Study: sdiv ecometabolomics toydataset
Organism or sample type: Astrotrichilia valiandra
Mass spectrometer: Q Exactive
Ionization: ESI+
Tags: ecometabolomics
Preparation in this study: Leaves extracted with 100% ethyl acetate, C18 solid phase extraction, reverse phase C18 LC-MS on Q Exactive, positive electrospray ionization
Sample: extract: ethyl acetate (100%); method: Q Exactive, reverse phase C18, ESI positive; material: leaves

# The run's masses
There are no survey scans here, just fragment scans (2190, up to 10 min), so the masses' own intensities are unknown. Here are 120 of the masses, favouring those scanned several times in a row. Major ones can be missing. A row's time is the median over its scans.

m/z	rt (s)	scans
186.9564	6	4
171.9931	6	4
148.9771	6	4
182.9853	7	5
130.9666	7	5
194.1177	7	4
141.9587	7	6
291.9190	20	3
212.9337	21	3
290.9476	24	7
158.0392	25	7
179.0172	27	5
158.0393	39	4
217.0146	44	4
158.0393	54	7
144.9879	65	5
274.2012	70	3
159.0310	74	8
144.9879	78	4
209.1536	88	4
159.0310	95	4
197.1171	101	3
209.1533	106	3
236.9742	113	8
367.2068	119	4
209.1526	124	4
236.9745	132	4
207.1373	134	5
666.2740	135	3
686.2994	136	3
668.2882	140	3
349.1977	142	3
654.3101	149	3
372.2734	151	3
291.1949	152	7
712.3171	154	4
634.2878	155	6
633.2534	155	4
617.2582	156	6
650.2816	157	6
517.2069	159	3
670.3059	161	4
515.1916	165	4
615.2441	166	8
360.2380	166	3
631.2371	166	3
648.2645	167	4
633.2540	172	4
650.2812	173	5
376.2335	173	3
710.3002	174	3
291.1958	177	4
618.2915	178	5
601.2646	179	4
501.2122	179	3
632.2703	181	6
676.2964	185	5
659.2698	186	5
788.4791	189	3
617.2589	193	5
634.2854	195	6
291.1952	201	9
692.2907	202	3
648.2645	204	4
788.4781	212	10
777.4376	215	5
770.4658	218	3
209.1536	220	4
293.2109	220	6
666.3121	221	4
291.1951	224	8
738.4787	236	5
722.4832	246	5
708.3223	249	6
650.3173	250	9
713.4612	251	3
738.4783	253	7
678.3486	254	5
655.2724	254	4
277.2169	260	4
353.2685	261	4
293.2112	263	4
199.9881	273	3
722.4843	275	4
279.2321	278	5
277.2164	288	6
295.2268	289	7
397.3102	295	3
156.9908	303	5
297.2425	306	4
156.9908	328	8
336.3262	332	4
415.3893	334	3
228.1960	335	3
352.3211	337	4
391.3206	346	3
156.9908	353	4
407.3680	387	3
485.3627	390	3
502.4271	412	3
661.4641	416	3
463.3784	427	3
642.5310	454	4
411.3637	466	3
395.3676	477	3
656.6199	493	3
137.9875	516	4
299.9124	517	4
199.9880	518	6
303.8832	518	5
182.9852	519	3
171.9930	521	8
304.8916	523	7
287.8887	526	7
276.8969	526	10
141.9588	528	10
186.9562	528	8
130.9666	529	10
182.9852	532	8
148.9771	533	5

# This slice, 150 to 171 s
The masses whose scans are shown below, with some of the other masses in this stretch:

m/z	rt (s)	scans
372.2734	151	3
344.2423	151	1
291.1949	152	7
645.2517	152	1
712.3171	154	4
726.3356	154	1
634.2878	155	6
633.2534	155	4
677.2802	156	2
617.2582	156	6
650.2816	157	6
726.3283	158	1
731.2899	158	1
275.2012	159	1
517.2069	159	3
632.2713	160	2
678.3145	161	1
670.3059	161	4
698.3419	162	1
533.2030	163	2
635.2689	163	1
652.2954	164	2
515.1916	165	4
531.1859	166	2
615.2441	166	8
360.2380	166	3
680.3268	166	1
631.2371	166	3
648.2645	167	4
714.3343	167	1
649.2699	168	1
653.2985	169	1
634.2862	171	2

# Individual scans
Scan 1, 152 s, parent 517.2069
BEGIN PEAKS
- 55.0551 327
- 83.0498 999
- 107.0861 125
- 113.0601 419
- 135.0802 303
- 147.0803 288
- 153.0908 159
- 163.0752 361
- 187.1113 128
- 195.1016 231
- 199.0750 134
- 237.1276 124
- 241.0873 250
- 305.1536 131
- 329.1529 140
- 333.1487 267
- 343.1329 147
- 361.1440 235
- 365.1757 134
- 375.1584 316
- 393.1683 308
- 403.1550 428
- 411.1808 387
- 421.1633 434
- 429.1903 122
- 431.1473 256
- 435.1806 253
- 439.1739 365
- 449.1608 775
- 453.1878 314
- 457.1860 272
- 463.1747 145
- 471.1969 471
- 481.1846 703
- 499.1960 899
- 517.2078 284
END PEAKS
The ion is C27H33O10+. Confidence 1.00.
Peak formulas, by exact mass: 55.0551 = C4H7+ | 83.0498 = C5H7O+ | 107.0861 = C8H11+ | 113.0601 = C6H9O2+ | 135.0802 = C9H11O+ | 147.0803 = C10H11O+ | 153.0908 = C9H13O2+ | 163.0752 = C10H11O2+ | 195.1016 = C11H15O3+ | 237.1276 = C17H17O+ | 241.0873 = C15H13O3+ | 305.1536 = C21H21O2+ | 333.1487 = C22H21O3+ | 365.1757 = C23H25O4+ | 403.1550 = C25H23O5+ | 411.1808 = C24H27O6+ | 429.1903 = C24H29O7+ loss of C3H4O3 | 435.1806 = C26H27O6+ | 449.1608 = C26H25O7+ | 457.1860 = C25H29O8+ loss of C2H4O2 | 463.1747 = C27H27O7+ loss of 3 H2O | 499.1960 = C27H31O9+ loss of H2O | 517.2078 = C27H33O10+ precursor

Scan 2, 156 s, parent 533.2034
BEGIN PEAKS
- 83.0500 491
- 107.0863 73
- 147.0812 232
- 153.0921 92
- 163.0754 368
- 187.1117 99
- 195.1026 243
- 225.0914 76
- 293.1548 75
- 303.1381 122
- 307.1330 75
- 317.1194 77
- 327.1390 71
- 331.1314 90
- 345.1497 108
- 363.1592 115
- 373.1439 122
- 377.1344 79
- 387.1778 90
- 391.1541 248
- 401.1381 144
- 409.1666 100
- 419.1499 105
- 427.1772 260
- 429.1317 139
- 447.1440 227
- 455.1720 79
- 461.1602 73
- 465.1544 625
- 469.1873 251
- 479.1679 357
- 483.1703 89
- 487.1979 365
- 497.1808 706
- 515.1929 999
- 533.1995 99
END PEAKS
Best ion formula, uncertain: C27H33O11+. Confidence 0.55.
Peak formulas, by exact mass: 83.0500 = C5H7O+ | 107.0863 = C8H11+ | 147.0812 = C10H11O+ | 153.0921 = C9H13O2+ | 163.0754 = C10H11O2+ | 187.1117 = C13H15O+ | 195.1026 = C11H15O3+ | 225.0914 = C15H13O2+ | 293.1548 = C20H21O2+ | 303.1381 = C21H19O2+ | 307.1330 = C20H19O3+ | 363.1592 = C23H23O4+ | 373.1439 = C24H21O4+ | 391.1541 = C24H23O5+ | 401.1381 = C25H21O5+ | 409.1666 = C24H25O6+ | 419.1499 = C25H23O6+ | 427.1772 = C24H27O7+ | 447.1440 = C26H23O7+ | 455.1720 = C25H27O8+ loss of C2H6O3 | 461.1602 = C27H25O7+ | 465.1544 = C26H25O8+ | 469.1873 = C26H29O8+ loss of CH2O2 + H2O | 487.1979 = C26H31O9+ loss of CH2O2 | 497.1808 = C27H29O9+ loss of 2 H2O | 515.1929 = C27H31O10+ loss of H2O | 533.1995 = C27H33O11+ precursor
Possible structures for C27H32O11 [M+H]+ (probability): 1-O-Deacetyl-2alpha-hydroxykhayanolide E, COC(=O)C(O)C1C2(C)CC3(O)C4C(O)(OC56CC(=O)OC(c7ccoc7)C5(C)CCC(C13C)C46O)C2=O, p=0.22 | not listed, p=0.78

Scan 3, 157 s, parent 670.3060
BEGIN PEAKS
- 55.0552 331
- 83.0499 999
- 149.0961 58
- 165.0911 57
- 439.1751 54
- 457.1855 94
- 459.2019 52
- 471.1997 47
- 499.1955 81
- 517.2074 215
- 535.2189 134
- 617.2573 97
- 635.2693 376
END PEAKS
C32H48NO14+; most likely C32H44O14 as [M+NH4]+. No structure assigned. Confidence 0.98.
Peak formulas, by exact mass: 55.0552 = C4H7+ | 83.0499 = C5H7O+ | 149.0961 = C10H13O+ | 165.0911 = C10H13O2+ | 459.2019 = C25H31O8+ | 535.2189 = C27H35O11+ | 635.2693 = C32H43O13+ loss of H2O + NH3

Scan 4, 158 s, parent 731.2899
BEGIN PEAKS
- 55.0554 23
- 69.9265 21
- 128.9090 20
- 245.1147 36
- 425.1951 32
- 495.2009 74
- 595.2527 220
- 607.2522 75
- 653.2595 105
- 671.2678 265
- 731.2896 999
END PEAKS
Candidate ion formulas, none certain: C30H52O18P+, score 0.26. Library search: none.

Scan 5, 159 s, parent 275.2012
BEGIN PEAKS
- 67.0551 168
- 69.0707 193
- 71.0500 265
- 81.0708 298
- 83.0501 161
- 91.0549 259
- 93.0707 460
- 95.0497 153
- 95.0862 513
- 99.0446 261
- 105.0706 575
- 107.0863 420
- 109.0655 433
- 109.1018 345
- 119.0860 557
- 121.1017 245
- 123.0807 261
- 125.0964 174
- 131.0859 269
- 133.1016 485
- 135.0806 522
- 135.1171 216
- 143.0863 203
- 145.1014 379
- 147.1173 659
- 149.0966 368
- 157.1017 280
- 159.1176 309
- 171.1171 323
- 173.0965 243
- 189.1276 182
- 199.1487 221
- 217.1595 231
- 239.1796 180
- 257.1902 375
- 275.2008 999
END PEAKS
The ion is C18H27O2+. Confidence 1.00.
Peak formulas, by exact mass: 67.0551 = C5H7+ | 69.0707 = C5H9+ | 71.0500 = C4H7O+ | 81.0708 = C6H9+ | 83.0501 = C5H7O+ | 91.0549 = C7H7+ | 93.0707 = C7H9+ | 95.0497 = C6H7O+ | 95.0862 = C7H11+ | 99.0446 = C5H7O2+ | 105.0706 = C8H9+ | 107.0863 = C8H11+ | 109.0655 = C7H9O+ | 109.1018 = C8H13+ | 119.0860 = C9H11+ | 121.1017 = C9H13+ | 123.0807 = C8H11O+ | 125.0964 = C8H13O+ | 131.0859 = C10H11+ | 133.1016 = C10H13+ | 135.0806 = C9H11O+ | 135.1171 = C10H15+ | 143.0863 = C11H11+ | 145.1014 = C11H13+ | 147.1173 = C11H15+ | 149.0966 = C10H13O+ | 157.1017 = C12H13+ | 159.1176 = C12H15+ | 171.1171 = C13H15+ | 173.0965 = C12H13O+ | 189.1276 = C13H17O+ loss of C5H10O | 199.1487 = C15H19+ loss of C3H8O2 | 217.1595 = C15H21O+ loss of C3H6O | 239.1796 = C18H23+ loss of 2 H2O | 257.1902 = C18H25O+ loss of H2O | 275.2008 = C18H27O2+ precursor

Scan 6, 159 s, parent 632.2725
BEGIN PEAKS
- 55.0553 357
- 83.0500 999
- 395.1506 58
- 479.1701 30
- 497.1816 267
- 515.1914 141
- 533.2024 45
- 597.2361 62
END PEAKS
C32H42NO12+; most likely C32H38O12 as [M+NH4]+. No structure assigned. Confidence 0.97.
Peak formulas, by exact mass: 55.0553 = C4H7+ | 83.0500 = C5H7O+ | 395.1506 = C23H23O6+ | 497.1816 = C27H29O9+ | 515.1914 = C27H31O10+ | 533.2024 = C27H33O11+ loss of C5H9NO | 597.2361 = C32H37O11+ loss of H2O + NH3

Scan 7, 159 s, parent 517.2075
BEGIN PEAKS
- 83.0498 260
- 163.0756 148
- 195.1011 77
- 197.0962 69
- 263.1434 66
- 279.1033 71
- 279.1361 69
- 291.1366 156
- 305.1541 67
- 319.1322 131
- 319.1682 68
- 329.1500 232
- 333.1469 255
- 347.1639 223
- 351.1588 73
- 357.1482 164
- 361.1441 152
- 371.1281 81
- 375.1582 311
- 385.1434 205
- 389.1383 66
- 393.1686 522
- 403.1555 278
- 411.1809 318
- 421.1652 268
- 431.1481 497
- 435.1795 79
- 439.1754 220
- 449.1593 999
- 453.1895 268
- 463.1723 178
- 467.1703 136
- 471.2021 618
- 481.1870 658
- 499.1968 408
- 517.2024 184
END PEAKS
C27H33O10+; most likely C27H32O10 as [M+H]+. No structure assigned. Confidence 0.96.
Peak formulas, by exact mass: 83.0498 = C5H7O+ | 163.0756 = C10H11O2+ | 197.0962 = C14H13O+ | 263.1434 = C19H19O+ | 279.1033 = C18H15O3+ | 305.1541 = C21H21O2+ | 347.1639 = C23H23O3+ | 351.1588 = C22H23O4+ | 357.1482 = C24H21O3+ | 371.1281 = C24H19O4+ | 385.1434 = C25H21O4+ | 389.1383 = C24H21O5+ | 403.1555 = C25H23O5+ | 411.1809 = C24H27O6+ | 421.1652 = C25H25O6+ | 439.1754 = C25H27O7+ loss of C2H6O3 | 449.1593 = C26H25O7+ | 467.1703 = C26H27O8+ | 471.2021 = C26H31O8+ loss of CH2O2 | 481.1870 = C27H29O8+ loss of 2 H2O | 499.1968 = C27H31O9+ loss of H2O | 517.2024 = C27H33O10+ precursor

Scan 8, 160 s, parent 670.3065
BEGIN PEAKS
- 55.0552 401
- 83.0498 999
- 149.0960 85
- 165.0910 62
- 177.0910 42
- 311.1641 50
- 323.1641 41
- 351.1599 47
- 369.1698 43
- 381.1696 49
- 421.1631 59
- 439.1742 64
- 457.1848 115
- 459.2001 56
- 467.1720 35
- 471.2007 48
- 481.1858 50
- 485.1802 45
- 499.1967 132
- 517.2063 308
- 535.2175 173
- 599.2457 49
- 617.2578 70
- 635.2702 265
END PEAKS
C32H48NO14+; most likely C32H44O14 as [M+NH4]+. No structure assigned. Confidence 0.97.
Peak formulas, by exact mass: 55.0552 = C4H7+ | 83.0498 = C5H7O+ | 149.0960 = C10H13O+ | 165.0910 = C10H13O2+ | 177.0910 = C11H13O2+ | 311.1641 = C20H23O3+ | 323.1641 = C21H23O3+ | 351.1599 = C22H23O4+ | 369.1698 = C22H25O5+ | 535.2175 = C27H35O11+ | 635.2702 = C32H43O13+ loss of H2O + NH3

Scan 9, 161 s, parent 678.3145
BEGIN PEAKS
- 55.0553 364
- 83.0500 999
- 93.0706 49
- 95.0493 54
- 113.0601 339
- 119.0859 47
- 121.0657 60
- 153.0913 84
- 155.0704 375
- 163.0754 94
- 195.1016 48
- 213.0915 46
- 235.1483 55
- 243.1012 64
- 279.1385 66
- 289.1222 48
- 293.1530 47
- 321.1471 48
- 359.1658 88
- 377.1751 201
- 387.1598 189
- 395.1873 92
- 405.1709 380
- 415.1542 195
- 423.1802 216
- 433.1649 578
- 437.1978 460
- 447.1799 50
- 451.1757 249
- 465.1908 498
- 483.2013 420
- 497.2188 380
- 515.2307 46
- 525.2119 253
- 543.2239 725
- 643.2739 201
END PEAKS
Fragments with one fitting formula: 121.0657 C8H9O+, 113.0601 C6H9O2+, 95.0493 C6H7O+, 83.0500 C5H7O+. Formula: undetermined. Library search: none.

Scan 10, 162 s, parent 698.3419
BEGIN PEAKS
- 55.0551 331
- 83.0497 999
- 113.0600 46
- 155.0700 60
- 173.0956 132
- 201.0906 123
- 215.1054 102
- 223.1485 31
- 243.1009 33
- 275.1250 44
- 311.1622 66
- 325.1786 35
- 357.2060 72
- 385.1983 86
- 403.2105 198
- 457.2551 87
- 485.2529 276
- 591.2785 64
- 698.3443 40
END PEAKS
Fragments with one fitting formula: 83.0497 C5H7O+, 55.0551 C4H7+. Candidate ion formulas, none certain: C38H49N3NaO8+, score 0.17. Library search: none.

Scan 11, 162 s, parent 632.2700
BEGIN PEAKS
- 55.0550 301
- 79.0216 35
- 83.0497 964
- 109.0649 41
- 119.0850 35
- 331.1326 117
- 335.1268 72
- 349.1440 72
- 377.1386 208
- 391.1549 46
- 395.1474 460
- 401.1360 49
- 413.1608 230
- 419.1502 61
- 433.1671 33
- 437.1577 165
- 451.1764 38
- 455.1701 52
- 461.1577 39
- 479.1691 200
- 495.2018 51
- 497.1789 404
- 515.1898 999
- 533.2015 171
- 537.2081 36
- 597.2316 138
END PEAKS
C32H42NO12+; most likely C32H38O12 as [M+NH4]+. No structure assigned.

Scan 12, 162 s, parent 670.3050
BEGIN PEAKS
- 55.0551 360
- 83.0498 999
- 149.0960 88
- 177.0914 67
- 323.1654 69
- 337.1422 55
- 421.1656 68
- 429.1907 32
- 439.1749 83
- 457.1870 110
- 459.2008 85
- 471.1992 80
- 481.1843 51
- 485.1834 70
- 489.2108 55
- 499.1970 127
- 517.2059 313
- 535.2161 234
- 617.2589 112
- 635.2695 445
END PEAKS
C32H48NO14+; most likely C32H44O14 as [M+NH4]+. No structure assigned. Confidence 0.98.
Peak formulas, by exact mass: 55.0551 = C4H7+ | 83.0498 = C5H7O+ | 149.0960 = C10H13O+ | 177.0914 = C11H13O2+ | 323.1654 = C21H23O3+ | 459.2008 = C25H31O8+ | 617.2589 = C32H41O12+ loss of 2 H2O + NH3 | 635.2695 = C32H43O13+ loss of H2O + NH3

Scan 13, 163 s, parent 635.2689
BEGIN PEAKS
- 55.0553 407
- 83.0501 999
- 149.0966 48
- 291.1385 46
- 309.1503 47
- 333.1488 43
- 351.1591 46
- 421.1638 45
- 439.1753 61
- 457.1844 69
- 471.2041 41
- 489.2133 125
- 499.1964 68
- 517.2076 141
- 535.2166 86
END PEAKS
Comes out with scan 3, and together they fit one molecule, C32H44O14, as [M+NH4]+ there and [M+H-H2O]+ here. That would make the ion C32H43O13+.
Peak formulas, by exact mass: 55.0553 = C4H7+ | 83.0501 = C5H7O+ | 149.0966 = C10H13O+ | 291.1385 = C20H19O2+ | 309.1503 = C20H21O3+ | 333.1488 = C22H21O3+ | 351.1591 = C22H23O4+ | 439.1753 = C25H27O7+ | 471.2041 = C26H31O8+ | 489.2133 = C26H33O9+ | 499.1964 = C27H31O9+ | 517.2076 = C27H33O10+

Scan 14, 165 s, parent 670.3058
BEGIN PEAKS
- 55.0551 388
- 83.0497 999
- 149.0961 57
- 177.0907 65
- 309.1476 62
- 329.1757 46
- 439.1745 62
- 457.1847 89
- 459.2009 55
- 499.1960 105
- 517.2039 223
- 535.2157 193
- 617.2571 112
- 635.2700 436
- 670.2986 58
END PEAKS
C32H48NO14+; most likely C32H44O14 as [M+NH4]+. No structure assigned. Confidence 0.98.
Peak formulas, by exact mass: 55.0551 = C4H7+ | 83.0497 = C5H7O+ | 149.0961 = C10H13O+ | 177.0907 = C11H13O2+ | 329.1757 = C20H25O4+ | 459.2009 = C25H31O8+ | 635.2700 = C32H43O13+ loss of H2O + NH3

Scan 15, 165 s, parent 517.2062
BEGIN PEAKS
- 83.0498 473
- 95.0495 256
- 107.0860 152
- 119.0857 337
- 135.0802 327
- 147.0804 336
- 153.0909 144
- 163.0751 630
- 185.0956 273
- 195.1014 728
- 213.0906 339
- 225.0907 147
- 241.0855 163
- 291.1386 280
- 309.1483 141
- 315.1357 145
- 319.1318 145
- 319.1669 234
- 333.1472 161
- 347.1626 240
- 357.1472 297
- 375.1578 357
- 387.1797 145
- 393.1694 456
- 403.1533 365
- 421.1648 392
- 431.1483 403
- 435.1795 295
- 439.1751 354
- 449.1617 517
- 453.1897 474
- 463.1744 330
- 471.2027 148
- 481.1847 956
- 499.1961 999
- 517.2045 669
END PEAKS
Neutral losses: H2O to 499.1961, CH2O2 to 471.2027. Fragments with one fitting formula: 119.0857 C9H11+, 107.0860 C8H11+, 95.0495 C6H7O+, 83.0498 C5H7O+. Candidate ion formulas, none certain: C26H30N4NaO6+, score 0.09. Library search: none.

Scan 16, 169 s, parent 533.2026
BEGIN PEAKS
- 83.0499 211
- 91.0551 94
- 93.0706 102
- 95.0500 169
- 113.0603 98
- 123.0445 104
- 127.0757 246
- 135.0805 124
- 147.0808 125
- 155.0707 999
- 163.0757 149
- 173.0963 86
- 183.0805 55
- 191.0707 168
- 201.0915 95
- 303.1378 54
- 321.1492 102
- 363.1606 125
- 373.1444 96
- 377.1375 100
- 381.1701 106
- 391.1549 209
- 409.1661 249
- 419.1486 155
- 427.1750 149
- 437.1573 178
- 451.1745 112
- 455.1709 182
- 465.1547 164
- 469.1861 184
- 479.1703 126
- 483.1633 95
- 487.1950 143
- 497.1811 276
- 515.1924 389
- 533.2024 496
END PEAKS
The ion is C27H33O11+. Confidence 0.99.
Peak formulas, by exact mass: 83.0499 = C5H7O+ | 91.0551 = C7H7+ | 93.0706 = C7H9+ | 95.0500 = C6H7O+ | 113.0603 = C6H9O2+ | 123.0445 = C7H7O2+ | 127.0757 = C7H11O2+ | 135.0805 = C9H11O+ | 147.0808 = C10H11O+ | 155.0707 = C8H11O3+ | 163.0757 = C10H11O2+ | 173.0963 = C12H13O+ | 183.0805 = C13H11O+ | 191.0707 = C11H11O3+ | 201.0915 = C13H13O2+ | 303.1378 = C21H19O2+ | 321.1492 = C21H21O3+ | 363.1606 = C23H23O4+ | 373.1444 = C24H21O4+ | 381.1701 = C23H25O5+ | 391.1549 = C24H23O5+ | 409.1661 = C24H25O6+ | 419.1486 = C25H23O6+ | 427.1750 = C24H27O7+ | 455.1709 = C25H27O8+ loss of C2H6O3 | 465.1547 = C26H25O8+ | 469.1861 = C26H29O8+ loss of CH2O2 + H2O | 479.1703 = C27H27O8+ loss of 3 H2O | 497.1811 = C27H29O9+ loss of 2 H2O | 515.1924 = C27H31O10+ loss of H2O | 533.2024 = C27H33O11+ precursor

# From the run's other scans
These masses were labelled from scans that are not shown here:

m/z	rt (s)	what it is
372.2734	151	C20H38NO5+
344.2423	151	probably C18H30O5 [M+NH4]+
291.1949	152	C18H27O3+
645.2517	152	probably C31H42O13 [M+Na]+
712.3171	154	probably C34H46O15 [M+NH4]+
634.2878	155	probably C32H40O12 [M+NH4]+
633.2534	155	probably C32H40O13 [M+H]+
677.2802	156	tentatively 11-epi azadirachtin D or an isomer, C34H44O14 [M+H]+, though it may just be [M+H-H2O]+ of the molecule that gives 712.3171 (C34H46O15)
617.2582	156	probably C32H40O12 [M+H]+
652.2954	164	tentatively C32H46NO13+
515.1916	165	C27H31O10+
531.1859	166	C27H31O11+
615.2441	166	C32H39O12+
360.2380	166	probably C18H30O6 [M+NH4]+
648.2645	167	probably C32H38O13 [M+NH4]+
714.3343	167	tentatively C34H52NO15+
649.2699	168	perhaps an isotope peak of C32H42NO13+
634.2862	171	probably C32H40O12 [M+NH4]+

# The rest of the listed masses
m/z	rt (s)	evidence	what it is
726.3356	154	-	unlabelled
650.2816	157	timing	probably [M+NH4]+ of the molecule that gives 633.2534 (C32H40O13)
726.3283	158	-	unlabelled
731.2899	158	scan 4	unlabelled
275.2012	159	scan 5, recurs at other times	C18H27O2+ (perhaps background, or a peak's tail)
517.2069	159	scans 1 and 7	probably C27H32O10 [M+H]+
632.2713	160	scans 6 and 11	probably C32H38O12 [M+NH4]+
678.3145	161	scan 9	unlabelled
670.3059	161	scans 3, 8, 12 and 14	probably C32H44O14 [M+NH4]+
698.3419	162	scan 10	unlabelled
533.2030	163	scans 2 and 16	tentatively C27H33O11+
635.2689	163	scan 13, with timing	probably [M+H-H2O]+ of the molecule that gives 670.3059 (C32H44O14)
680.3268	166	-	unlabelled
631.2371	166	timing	probably [M+H]+ of the molecule that gives 648.2645 (C32H38O13)
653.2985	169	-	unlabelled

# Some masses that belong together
- At 155 s, 2 masses probably come from one molecule, C32H40O13: 633.2534 [M+H]+ and 650.2816 [M+NH4]+.
- At 161 s, 2 masses probably come from one molecule, C32H44O14: 670.3059 [M+NH4]+ and 635.2689 [M+H-H2O]+.
- At 167 s, 2 masses probably come from one molecule, C32H38O13: 648.2645 [M+NH4]+ and 631.2371 [M+H]+.